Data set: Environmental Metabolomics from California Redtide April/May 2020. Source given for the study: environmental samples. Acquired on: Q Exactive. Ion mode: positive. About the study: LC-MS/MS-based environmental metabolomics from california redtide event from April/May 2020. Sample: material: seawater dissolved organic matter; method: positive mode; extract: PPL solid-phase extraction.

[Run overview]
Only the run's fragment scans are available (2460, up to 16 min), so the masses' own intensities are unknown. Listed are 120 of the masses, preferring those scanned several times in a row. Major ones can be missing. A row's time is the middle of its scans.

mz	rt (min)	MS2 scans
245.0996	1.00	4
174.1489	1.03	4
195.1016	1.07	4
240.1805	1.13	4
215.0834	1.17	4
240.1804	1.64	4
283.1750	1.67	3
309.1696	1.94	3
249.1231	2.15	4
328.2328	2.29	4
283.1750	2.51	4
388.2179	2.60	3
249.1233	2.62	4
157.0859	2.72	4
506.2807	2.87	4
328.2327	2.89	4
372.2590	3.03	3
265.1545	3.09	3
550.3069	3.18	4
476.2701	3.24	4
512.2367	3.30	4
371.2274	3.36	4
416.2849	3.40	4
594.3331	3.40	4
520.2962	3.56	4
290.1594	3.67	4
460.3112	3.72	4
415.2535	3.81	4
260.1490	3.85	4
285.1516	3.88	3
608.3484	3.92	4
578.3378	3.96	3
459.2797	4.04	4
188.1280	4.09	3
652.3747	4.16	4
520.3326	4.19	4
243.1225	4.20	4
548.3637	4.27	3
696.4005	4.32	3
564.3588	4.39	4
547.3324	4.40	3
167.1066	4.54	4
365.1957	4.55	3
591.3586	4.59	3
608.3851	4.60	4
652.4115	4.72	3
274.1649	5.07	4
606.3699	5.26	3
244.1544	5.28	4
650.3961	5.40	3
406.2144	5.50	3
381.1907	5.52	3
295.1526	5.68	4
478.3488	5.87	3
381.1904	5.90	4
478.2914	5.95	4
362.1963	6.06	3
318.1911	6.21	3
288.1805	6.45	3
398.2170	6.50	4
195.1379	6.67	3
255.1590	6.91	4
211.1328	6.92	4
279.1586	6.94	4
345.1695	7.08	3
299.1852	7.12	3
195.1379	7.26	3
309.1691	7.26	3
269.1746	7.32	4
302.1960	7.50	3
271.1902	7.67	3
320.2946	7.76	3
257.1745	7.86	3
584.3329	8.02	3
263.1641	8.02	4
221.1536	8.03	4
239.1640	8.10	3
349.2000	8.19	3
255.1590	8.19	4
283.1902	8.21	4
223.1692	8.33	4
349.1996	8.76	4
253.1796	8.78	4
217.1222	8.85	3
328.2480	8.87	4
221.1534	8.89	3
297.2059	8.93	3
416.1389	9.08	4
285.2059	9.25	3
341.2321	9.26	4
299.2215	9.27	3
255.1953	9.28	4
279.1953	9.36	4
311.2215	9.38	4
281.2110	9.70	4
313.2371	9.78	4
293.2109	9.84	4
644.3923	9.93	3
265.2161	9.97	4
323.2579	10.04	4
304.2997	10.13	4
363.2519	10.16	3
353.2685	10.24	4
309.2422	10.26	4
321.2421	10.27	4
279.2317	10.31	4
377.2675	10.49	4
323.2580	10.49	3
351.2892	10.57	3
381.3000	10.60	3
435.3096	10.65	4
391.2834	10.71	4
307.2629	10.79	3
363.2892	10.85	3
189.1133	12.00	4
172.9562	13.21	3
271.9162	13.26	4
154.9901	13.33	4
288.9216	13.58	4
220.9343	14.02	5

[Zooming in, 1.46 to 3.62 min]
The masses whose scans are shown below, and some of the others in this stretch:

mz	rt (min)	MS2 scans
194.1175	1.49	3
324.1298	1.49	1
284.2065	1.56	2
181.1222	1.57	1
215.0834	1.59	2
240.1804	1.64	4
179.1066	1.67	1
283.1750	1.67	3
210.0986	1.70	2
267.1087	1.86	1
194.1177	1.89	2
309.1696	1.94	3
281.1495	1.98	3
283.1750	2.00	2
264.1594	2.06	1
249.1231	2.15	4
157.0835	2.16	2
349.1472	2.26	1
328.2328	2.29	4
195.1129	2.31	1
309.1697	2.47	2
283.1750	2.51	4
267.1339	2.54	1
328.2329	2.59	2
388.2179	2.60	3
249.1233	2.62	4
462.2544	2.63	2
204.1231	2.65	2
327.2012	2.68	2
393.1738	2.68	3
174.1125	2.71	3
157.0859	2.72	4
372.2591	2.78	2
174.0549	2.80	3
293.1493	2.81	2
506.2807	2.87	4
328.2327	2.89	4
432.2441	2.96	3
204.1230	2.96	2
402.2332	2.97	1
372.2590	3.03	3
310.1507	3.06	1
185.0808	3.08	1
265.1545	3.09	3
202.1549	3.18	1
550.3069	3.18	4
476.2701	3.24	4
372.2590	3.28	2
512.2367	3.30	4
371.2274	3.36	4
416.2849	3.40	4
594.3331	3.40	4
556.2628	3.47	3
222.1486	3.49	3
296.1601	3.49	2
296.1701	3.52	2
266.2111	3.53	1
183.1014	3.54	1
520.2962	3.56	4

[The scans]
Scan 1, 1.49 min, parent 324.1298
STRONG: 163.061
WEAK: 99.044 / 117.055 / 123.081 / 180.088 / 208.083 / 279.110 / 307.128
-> Likely formula C13H17N5O5 ([M+H]+, ion C13H18N5O5+).

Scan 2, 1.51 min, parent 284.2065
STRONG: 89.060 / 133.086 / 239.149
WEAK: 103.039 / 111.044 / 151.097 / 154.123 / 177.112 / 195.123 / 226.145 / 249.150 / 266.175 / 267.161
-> Likely formula C12H26O6 ([M+NH4]+, ion C12H30NO6+).
Fragment ions:
89.060: C4H9O2+
151.097: C6H15O4+
239.149: C10H23O6+ (C2H7N lost)
Chance of each structure for C12H26O6 [M+NH4]+:
3,6,9,12,15-Pentaoxaheptadecan-1-ol, CCOCCOCCOCCOCCOCCO (0.41)
not listed (0.59)

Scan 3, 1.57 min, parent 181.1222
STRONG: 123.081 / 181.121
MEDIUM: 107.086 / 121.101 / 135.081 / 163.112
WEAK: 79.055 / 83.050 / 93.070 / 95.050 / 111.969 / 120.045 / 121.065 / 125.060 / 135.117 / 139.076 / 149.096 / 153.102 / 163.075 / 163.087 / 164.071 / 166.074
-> Neutral losses: H2O to 163.112, C3H6 to 139.076. Tentative formulas, best first: C11H17O2+, score 0.93. Under C11H17O2+: assigned ions: 163.112 C11H15O+, 139.076 C8H11O2+, 125.060 C7H9O2+, 121.065 C8H9O+, 107.086 C8H11+, 95.050 C6H7O+, 93.070 C7H9+, 83.050 C5H7O+, 79.055 C6H7+.

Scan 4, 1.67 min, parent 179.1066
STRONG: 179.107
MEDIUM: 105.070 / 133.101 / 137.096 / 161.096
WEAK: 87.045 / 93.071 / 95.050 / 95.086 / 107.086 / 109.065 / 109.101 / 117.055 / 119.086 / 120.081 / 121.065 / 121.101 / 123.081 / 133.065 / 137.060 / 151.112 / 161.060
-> Neutral losses: H2O to 161.096, C3H6 to 137.060, C2H6O to 133.065, C2H4O2 to 119.086. By mass alone: 151.112 C10H15O+, 121.065 C8H9O+, 120.081 C8H10N+, 119.086 C9H11+, 109.101 C8H13+, 109.065 C7H9O+, 107.086 C8H11+, 105.070 C8H9+, 95.086 C7H11+, 95.050 C6H7O+, 93.071 C7H9+, 87.045 C4H7O2+.

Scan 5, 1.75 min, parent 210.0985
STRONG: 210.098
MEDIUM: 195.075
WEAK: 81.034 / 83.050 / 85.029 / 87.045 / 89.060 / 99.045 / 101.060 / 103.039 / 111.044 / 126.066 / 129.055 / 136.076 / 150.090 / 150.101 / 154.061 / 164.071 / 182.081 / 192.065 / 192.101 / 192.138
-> Likely formula C8H11N5O2 ([M+H]+, ion C8H12N5O2+).
Fragment ions:
81.034: C5H5O+
83.050: C5H7O+
85.029: C4H5O2+
87.045: C4H7O2+
99.045: C5H7O2+
101.060: C5H9O2+
126.066: C5H8N3O+ (C3H4N2O lost)
154.061: C6H8N3O2+ (C2H4N2 lost)
195.075: C7H9N5O2+•
210.098: C8H12N5O2+ precursor

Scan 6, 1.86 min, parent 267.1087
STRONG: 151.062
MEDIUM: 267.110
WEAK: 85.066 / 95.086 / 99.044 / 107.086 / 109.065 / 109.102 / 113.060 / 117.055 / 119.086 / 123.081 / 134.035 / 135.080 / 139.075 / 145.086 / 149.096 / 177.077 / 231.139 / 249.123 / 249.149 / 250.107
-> Likely formula C11H14N4O4 ([M+H]+, ion C11H15N4O4+).
Fragment ions:
99.044: C5H7O2+
109.065: C7H9O+
113.060: C6H9O2+
117.055: C5H9O3+
139.075: C8H11O2+
151.062: C6H7N4O+
177.077: C8H9N4O+ (C3H6O3 lost)
267.110: C11H15N4O4+ precursor
Chance of each structure for C11H14N4O4 [M+H]+:
Nc1nc2c(ccn2C2CC(O)C(CO)O2)c(=O)[nH]1 (0.10)
not listed (0.90)

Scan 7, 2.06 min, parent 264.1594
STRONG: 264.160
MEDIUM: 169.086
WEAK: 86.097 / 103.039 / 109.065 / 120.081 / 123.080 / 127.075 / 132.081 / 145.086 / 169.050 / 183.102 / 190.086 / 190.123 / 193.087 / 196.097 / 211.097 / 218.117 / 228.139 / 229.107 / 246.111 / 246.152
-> The ion is C15H22NO3+.
Fragment ions:
86.097: C5H12N+
103.039: C4H7O3+
109.065: C7H9O+
120.081: C8H10N+
127.075: C7H11O2+
132.081: C9H10N+
169.086: C9H13O3+ (C6H9N lost)
183.102: C10H15O3+ (C5H7N lost)
190.086: C11H12NO2+ (C4H10O lost)
190.123: C12H16NO+ (C3H6O2 lost)
193.087: C11H13O3+ (C4H9N lost)
196.097: C10H14NO3+ (C5H8 lost)
218.117: C13H16NO2+ (C2H6O lost)
228.139: C15H18NO+ (2 H2O lost)
264.160: C15H22NO3+ precursor

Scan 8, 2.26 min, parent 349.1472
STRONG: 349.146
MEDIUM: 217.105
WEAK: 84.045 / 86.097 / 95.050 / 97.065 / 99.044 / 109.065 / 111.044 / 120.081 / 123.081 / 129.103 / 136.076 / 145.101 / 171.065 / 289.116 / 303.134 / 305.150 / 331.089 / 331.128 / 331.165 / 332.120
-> Neutral losses: C5H8O4 to 217.105. By mass alone: 99.044 C5H7O2+, 86.097 C5H12N+.

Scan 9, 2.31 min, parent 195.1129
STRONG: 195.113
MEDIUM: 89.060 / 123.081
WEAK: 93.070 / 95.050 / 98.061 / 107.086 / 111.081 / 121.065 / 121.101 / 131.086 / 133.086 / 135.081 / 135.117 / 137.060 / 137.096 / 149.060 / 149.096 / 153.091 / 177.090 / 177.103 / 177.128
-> The ion is C10H15N2O2+.
Fragment ions:
93.070: C7H9+
95.050: C6H7O+
98.061: C5H8NO+ (C5H7NO lost)
107.086: C8H11+ (C2H4N2O2 lost)
111.081: C7H11O+ (C3H4N2O lost)
121.065: C8H9O+ (C2H6N2O lost)
137.060: C8H9O2+ (C2H6N2 lost)
149.060: C9H9O2+ (CH6N2 lost)
153.091: C9H13O2+ (CH2N2 lost)
177.103: C10H13N2O+ (H2O lost)
195.113: C10H15N2O2+ precursor

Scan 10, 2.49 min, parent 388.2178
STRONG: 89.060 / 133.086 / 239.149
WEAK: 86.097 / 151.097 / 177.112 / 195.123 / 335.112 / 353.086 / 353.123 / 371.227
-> Likely formula C15H30O10 ([M+NH4]+, ion C15H34NO10+).
Fragment ions:
89.060: C4H9O2+
151.097: C6H15O4+
177.112: C8H17O4+
195.123: C8H19O5+
239.149: C10H23O6+

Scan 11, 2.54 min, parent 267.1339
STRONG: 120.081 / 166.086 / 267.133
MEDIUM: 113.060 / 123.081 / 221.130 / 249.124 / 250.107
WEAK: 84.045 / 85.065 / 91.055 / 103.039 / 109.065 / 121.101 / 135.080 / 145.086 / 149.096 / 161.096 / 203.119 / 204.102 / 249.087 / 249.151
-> Likely formula C13H18N2O4 ([M+H]+, ion C13H19N2O4+). Class: Carboxylic acids and derivatives.
Fragment ions:
84.045: C4H6NO+
85.065: C5H9O+
91.055: C7H7+
103.039: C4H7O3+
109.065: C7H9O+
113.060: C6H9O2+
120.081: C8H10N+
161.096: C11H13O+
166.086: C9H12NO2+
203.119: C12H15N2O+ (CH2O2 + H2O lost)
204.102: C12H14NO2+ (CH5NO2 lost)
249.124: C13H17N2O3+ (H2O lost)
267.133: C13H19N2O4+ precursor

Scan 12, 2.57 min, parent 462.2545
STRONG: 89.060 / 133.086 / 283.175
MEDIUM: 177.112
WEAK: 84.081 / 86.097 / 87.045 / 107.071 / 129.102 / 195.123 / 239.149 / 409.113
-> Likely formula C18H36O12 ([M+NH4]+, ion C18H40NO12+).
Fragment ions:
89.060: C4H9O2+
177.112: C8H17O4+
195.123: C8H19O5+
239.149: C10H23O6+
283.175: C12H27O7+
Chance of each structure for C18H36O12 [M+NH4]+:
OCCOCCOCCOCCOCCOCCOC1OC(CO)C(O)C(O)C1O (in silico) (0.20)
not listed (0.80)

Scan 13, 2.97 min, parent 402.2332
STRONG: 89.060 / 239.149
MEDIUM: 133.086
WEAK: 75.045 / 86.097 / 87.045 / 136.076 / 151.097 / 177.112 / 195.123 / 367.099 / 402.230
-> Likely formula C16H32O10 ([M+NH4]+, ion C16H36NO10+).
Fragment ions:
75.045: C3H7O2+
89.060: C4H9O2+
177.112: C8H17O4+
239.149: C10H23O6+
402.230: C16H36NO10+ precursor

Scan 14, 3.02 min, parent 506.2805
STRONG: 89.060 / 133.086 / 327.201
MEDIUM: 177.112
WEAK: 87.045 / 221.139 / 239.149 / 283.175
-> Likely formula C20H40O13 ([M+NH4]+, ion C20H44NO13+).
Fragment ions:
89.060: C4H9O2+
177.112: C8H17O4+
239.149: C10H23O6+
283.175: C12H27O7+
327.201: C14H31O8+
Chance of each structure for C20H40O13 [M+NH4]+:
OCCOCCOCCOCCOCCOCCOCCOC1OC(CO)C(O)C(O)C1O (in silico) (0.20)
not listed (0.80)

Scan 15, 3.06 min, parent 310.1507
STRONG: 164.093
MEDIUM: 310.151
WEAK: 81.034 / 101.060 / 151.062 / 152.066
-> The ion is C13H20N5O4+.
Fragment ions:
151.062: C6H7N4O+
164.093: C7H10N5+
310.151: C13H20N5O4+ precursor

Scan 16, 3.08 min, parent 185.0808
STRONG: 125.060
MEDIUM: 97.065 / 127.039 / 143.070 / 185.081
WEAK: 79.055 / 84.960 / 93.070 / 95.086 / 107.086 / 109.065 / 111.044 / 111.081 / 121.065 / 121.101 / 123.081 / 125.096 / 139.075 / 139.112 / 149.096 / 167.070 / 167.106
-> Likely formula C9H12O4 ([M+H]+, ion C9H13O4+).
Fragment ions:
93.070: C7H9+ (C2H4O4 lost)
95.086: C7H11+ (C2H2O4 lost)
97.065: C6H9O+ (C3H4O3 lost)
107.086: C8H11+ (CH2O4 lost)
111.044: C6H7O2+ (C3H6O2 lost)
111.081: C7H11O+ (C2H2O3 lost)
121.065: C8H9O+ (CH2O2 + H2O lost)
125.060: C7H9O2+ (C2H4O2 lost)
127.039: C6H7O3+ (C3H6O lost)
139.075: C8H11O2+ (CH2O2 lost)
143.070: C7H11O3+ (C2H2O lost)
167.070: C9H11O3+ (H2O lost)
185.081: C9H13O4+ precursor

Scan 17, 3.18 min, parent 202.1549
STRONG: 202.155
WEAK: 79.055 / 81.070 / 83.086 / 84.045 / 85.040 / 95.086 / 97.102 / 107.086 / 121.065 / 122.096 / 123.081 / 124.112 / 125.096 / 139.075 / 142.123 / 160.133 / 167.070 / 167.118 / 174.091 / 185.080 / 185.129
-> Likely formula C9H19N3O2 ([M+H]+, ion C9H20N3O2+).
Fragment ions:
79.055: C6H7+
81.070: C6H9+
83.086: C6H11+
84.045: C4H6NO+
85.040: C3H5N2O+
95.086: C7H11+
97.102: C7H13+
107.086: C8H11+
122.096: C8H12N+
124.112: C8H14N+ (CH6N2O2 lost)
125.096: C8H13O+ (CH7N3O lost)
142.123: C8H16NO+ (CH4N2O lost)
160.133: C8H18NO2+ (CH2N2 lost)
167.118: C9H15N2O+ (H2O + NH3 lost)
185.129: C9H17N2O2+ (NH3 lost)
202.155: C9H20N3O2+ precursor
Chance of each structure for C9H19N3O2 [M+H]+:
8-(diaminomethylideneamino)octanoic acid, NC(N)=NCCCCCCCC(=O)O (0.29)
not listed (0.71)

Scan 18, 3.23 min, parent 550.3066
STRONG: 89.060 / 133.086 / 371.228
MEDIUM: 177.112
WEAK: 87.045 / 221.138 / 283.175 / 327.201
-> Likely formula C22H44O14 ([M+NH4]+, ion C22H48NO14+). Class: Organooxygen compounds.
Fragment ions:
89.060: C4H9O2+
177.112: C8H17O4+
371.228: C16H35O9+
Chance of each structure for C22H44O14 [M+NH4]+:
OCCOCCOCCOCCOCCOCCOCCOCCOC1OC(CO)C(O)C(O)C1O (in silico) (0.20)
not listed (0.80)

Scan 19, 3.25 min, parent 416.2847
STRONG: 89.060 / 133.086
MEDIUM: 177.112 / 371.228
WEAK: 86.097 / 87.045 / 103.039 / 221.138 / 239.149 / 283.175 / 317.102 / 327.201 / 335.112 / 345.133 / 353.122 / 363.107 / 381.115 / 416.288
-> Likely formula C18H38O9 ([M+NH4]+, ion C18H42NO9+).
Fragment ions:
87.045: C4H7O2+
89.060: C4H9O2+
177.112: C8H17O4+
239.149: C10H23O6+
327.201: C14H31O8+ (C4H11NO lost)
371.228: C16H35O9+ (C2H7N lost)
416.288: C18H42NO9+ precursor
Chance of each structure for C18H38O9 [M+NH4]+:
3,6,9,12,15,18,21,24-octaoxahexacosan-1-ol, CCOCCOCCOCCOCCOCCOCCOCCOCCO (0.41)
not listed (0.59)

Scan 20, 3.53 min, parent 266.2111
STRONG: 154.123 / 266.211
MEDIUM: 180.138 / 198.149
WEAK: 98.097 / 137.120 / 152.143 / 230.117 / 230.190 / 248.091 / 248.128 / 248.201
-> The ion is C16H28NO2+.
Fragment ions:
98.097: C6H12N+
152.143: C10H18N+
154.123: C9H16NO+
180.138: C11H18NO+ (C5H10O lost)
198.149: C11H20NO2+ (C5H8 lost)
230.190: C16H24N+ (2 H2O lost)
248.201: C16H26NO+ (H2O lost)
266.211: C16H28NO2+ precursor

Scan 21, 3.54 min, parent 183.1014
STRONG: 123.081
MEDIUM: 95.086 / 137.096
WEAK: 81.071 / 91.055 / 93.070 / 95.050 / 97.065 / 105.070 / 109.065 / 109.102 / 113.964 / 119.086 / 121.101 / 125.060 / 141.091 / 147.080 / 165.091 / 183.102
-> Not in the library, but it fragments like Cantharidin (CC12C(=O)OC(=O)C1(C)C1CCC2O1) offset by -13.9793 = +H2 -O. (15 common, 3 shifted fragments) So [M+H]+ of C10H14O3. The link is tentative.
Fragment ions:
81.071: C6H9+
91.055: C7H7+ (C3H8O3 lost)
93.070: C7H9+ (C3H6O3 lost)
95.050: C6H7O+ (C4H8O2 lost)
95.086: C7H11+ (C3H4O3 lost)
105.070: C8H9+ (C2H6O3 lost)
109.065: C7H9O+ (C3H6O2 lost)
109.102: C8H13+ (C2H2O3 lost)
119.086: C9H11+ (CH2O2 + H2O lost)
125.060: C7H9O2+ (C3H6O lost)
141.091: C8H13O2+ (C2H2O lost)
165.091: C10H13O2+ (H2O lost)
183.102: C10H15O3+ precursor

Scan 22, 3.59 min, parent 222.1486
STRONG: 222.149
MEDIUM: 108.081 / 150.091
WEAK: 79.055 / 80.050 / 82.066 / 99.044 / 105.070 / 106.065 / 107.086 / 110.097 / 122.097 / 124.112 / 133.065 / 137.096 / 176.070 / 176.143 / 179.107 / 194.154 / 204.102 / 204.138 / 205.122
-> The ion is C13H20NO2+.
Fragment ions:
79.055: C6H7+
80.050: C5H6N+
82.066: C5H8N+
99.044: C5H7O2+
105.070: C8H9+
106.065: C7H8N+
107.086: C8H11+
108.081: C7H10N+
110.097: C7H12N+
122.097: C8H12N+
124.112: C8H14N+ (C5H6O2 lost)
133.065: C9H9O+ (C4H11NO lost)
150.091: C9H12NO+ (C4H8O lost)
176.143: C12H18N+ (CH2O2 lost)
179.107: C11H15O2+ (C2H5N lost)
194.154: C12H20NO+ (CO lost)
204.138: C13H18NO+ (H2O lost)
205.122: C13H17O2+ (NH3 lost)
222.149: C13H20NO2+ precursor

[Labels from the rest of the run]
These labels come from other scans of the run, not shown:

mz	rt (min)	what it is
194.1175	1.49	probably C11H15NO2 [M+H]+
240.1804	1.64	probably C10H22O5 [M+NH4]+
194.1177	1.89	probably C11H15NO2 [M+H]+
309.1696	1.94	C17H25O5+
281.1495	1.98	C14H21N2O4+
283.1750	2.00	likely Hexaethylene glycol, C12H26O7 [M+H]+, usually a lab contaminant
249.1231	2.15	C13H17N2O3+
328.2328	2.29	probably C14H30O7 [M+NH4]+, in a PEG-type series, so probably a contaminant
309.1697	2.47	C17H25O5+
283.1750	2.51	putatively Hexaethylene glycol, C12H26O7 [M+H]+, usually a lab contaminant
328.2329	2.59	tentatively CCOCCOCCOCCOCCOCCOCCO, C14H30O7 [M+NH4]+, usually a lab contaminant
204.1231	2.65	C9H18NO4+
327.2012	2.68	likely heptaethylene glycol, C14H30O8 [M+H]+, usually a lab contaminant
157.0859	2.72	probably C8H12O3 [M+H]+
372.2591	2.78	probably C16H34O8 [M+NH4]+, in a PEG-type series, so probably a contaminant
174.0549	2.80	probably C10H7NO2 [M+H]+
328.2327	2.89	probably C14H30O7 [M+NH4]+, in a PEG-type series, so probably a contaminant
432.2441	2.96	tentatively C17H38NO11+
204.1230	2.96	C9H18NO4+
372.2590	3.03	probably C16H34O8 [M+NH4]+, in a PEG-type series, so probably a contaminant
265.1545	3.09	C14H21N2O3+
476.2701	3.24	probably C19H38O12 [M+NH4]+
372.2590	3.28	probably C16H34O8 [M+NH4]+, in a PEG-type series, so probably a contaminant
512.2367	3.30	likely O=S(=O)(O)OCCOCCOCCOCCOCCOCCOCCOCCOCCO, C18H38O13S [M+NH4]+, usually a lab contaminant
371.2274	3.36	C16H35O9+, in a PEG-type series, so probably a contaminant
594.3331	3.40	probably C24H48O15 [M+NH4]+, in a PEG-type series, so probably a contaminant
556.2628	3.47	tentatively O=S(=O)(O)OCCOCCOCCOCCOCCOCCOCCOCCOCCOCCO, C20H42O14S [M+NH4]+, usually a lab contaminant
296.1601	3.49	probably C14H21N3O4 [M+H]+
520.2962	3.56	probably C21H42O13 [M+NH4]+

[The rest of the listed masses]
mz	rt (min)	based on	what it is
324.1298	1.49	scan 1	probably C13H17N5O5 [M+H]+
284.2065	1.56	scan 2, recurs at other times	probably C12H26O6 [M+NH4]+ (perhaps background, or a peak's tail)
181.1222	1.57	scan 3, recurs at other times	unknown (perhaps background, or a peak's tail)
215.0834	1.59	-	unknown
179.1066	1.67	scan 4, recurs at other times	unknown (perhaps background, or a peak's tail)
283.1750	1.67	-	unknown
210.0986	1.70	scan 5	probably C8H11N5O2 [M+H]+
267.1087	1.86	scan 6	probably C11H14N4O4 [M+H]+
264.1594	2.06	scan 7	C15H22NO3+
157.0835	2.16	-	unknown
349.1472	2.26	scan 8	unknown
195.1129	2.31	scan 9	C10H15N2O2+
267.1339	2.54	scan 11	probably C13H18N2O4 [M+H]+
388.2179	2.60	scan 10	probably C15H30O10 [M+NH4]+
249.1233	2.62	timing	probably [M+H-H2O]+ of the molecule that gives 267.1339 (C13H18N2O4)
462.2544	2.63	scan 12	probably C18H36O12 [M+NH4]+, in a PEG-type series, so probably a contaminant
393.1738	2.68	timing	probably [M+Na]+ of the molecule that gives 388.2179 (C15H30O10)
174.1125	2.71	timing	probably [M+NH4]+ of the molecule that gives 157.0859 (C8H12O3)
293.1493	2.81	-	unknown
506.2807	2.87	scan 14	probably C20H40O13 [M+NH4]+, in a PEG-type series, so probably a contaminant
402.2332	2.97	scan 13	probably C16H32O10 [M+NH4]+
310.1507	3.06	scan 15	C13H20N5O4+
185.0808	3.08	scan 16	probably C9H12O4 [M+H]+
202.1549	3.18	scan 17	probably C9H19N3O2 [M+H]+
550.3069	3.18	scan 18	probably C22H44O14 [M+NH4]+, in a PEG-type series, so probably a contaminant
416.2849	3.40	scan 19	probably C18H38O9 [M+NH4]+, in a PEG-type series, so probably a contaminant
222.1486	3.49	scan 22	C13H20NO2+
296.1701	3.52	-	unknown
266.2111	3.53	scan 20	C16H28NO2+
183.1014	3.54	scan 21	probably C10H14O3 [M+H]+

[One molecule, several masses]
- At 2.54 min, 2 masses probably come from one molecule, C13H18N2O4: 267.1339 [M+H]+ and 249.1233 [M+H-H2O]+.
- At 2.60 min, 2 masses probably come from one molecule, C15H30O10: 388.2179 [M+NH4]+ and 393.1738 [M+Na]+.
- At 2.72 min, 2 masses probably come from one molecule, C8H12O3: 157.0859 [M+H]+ and 174.1125 [M+NH4]+.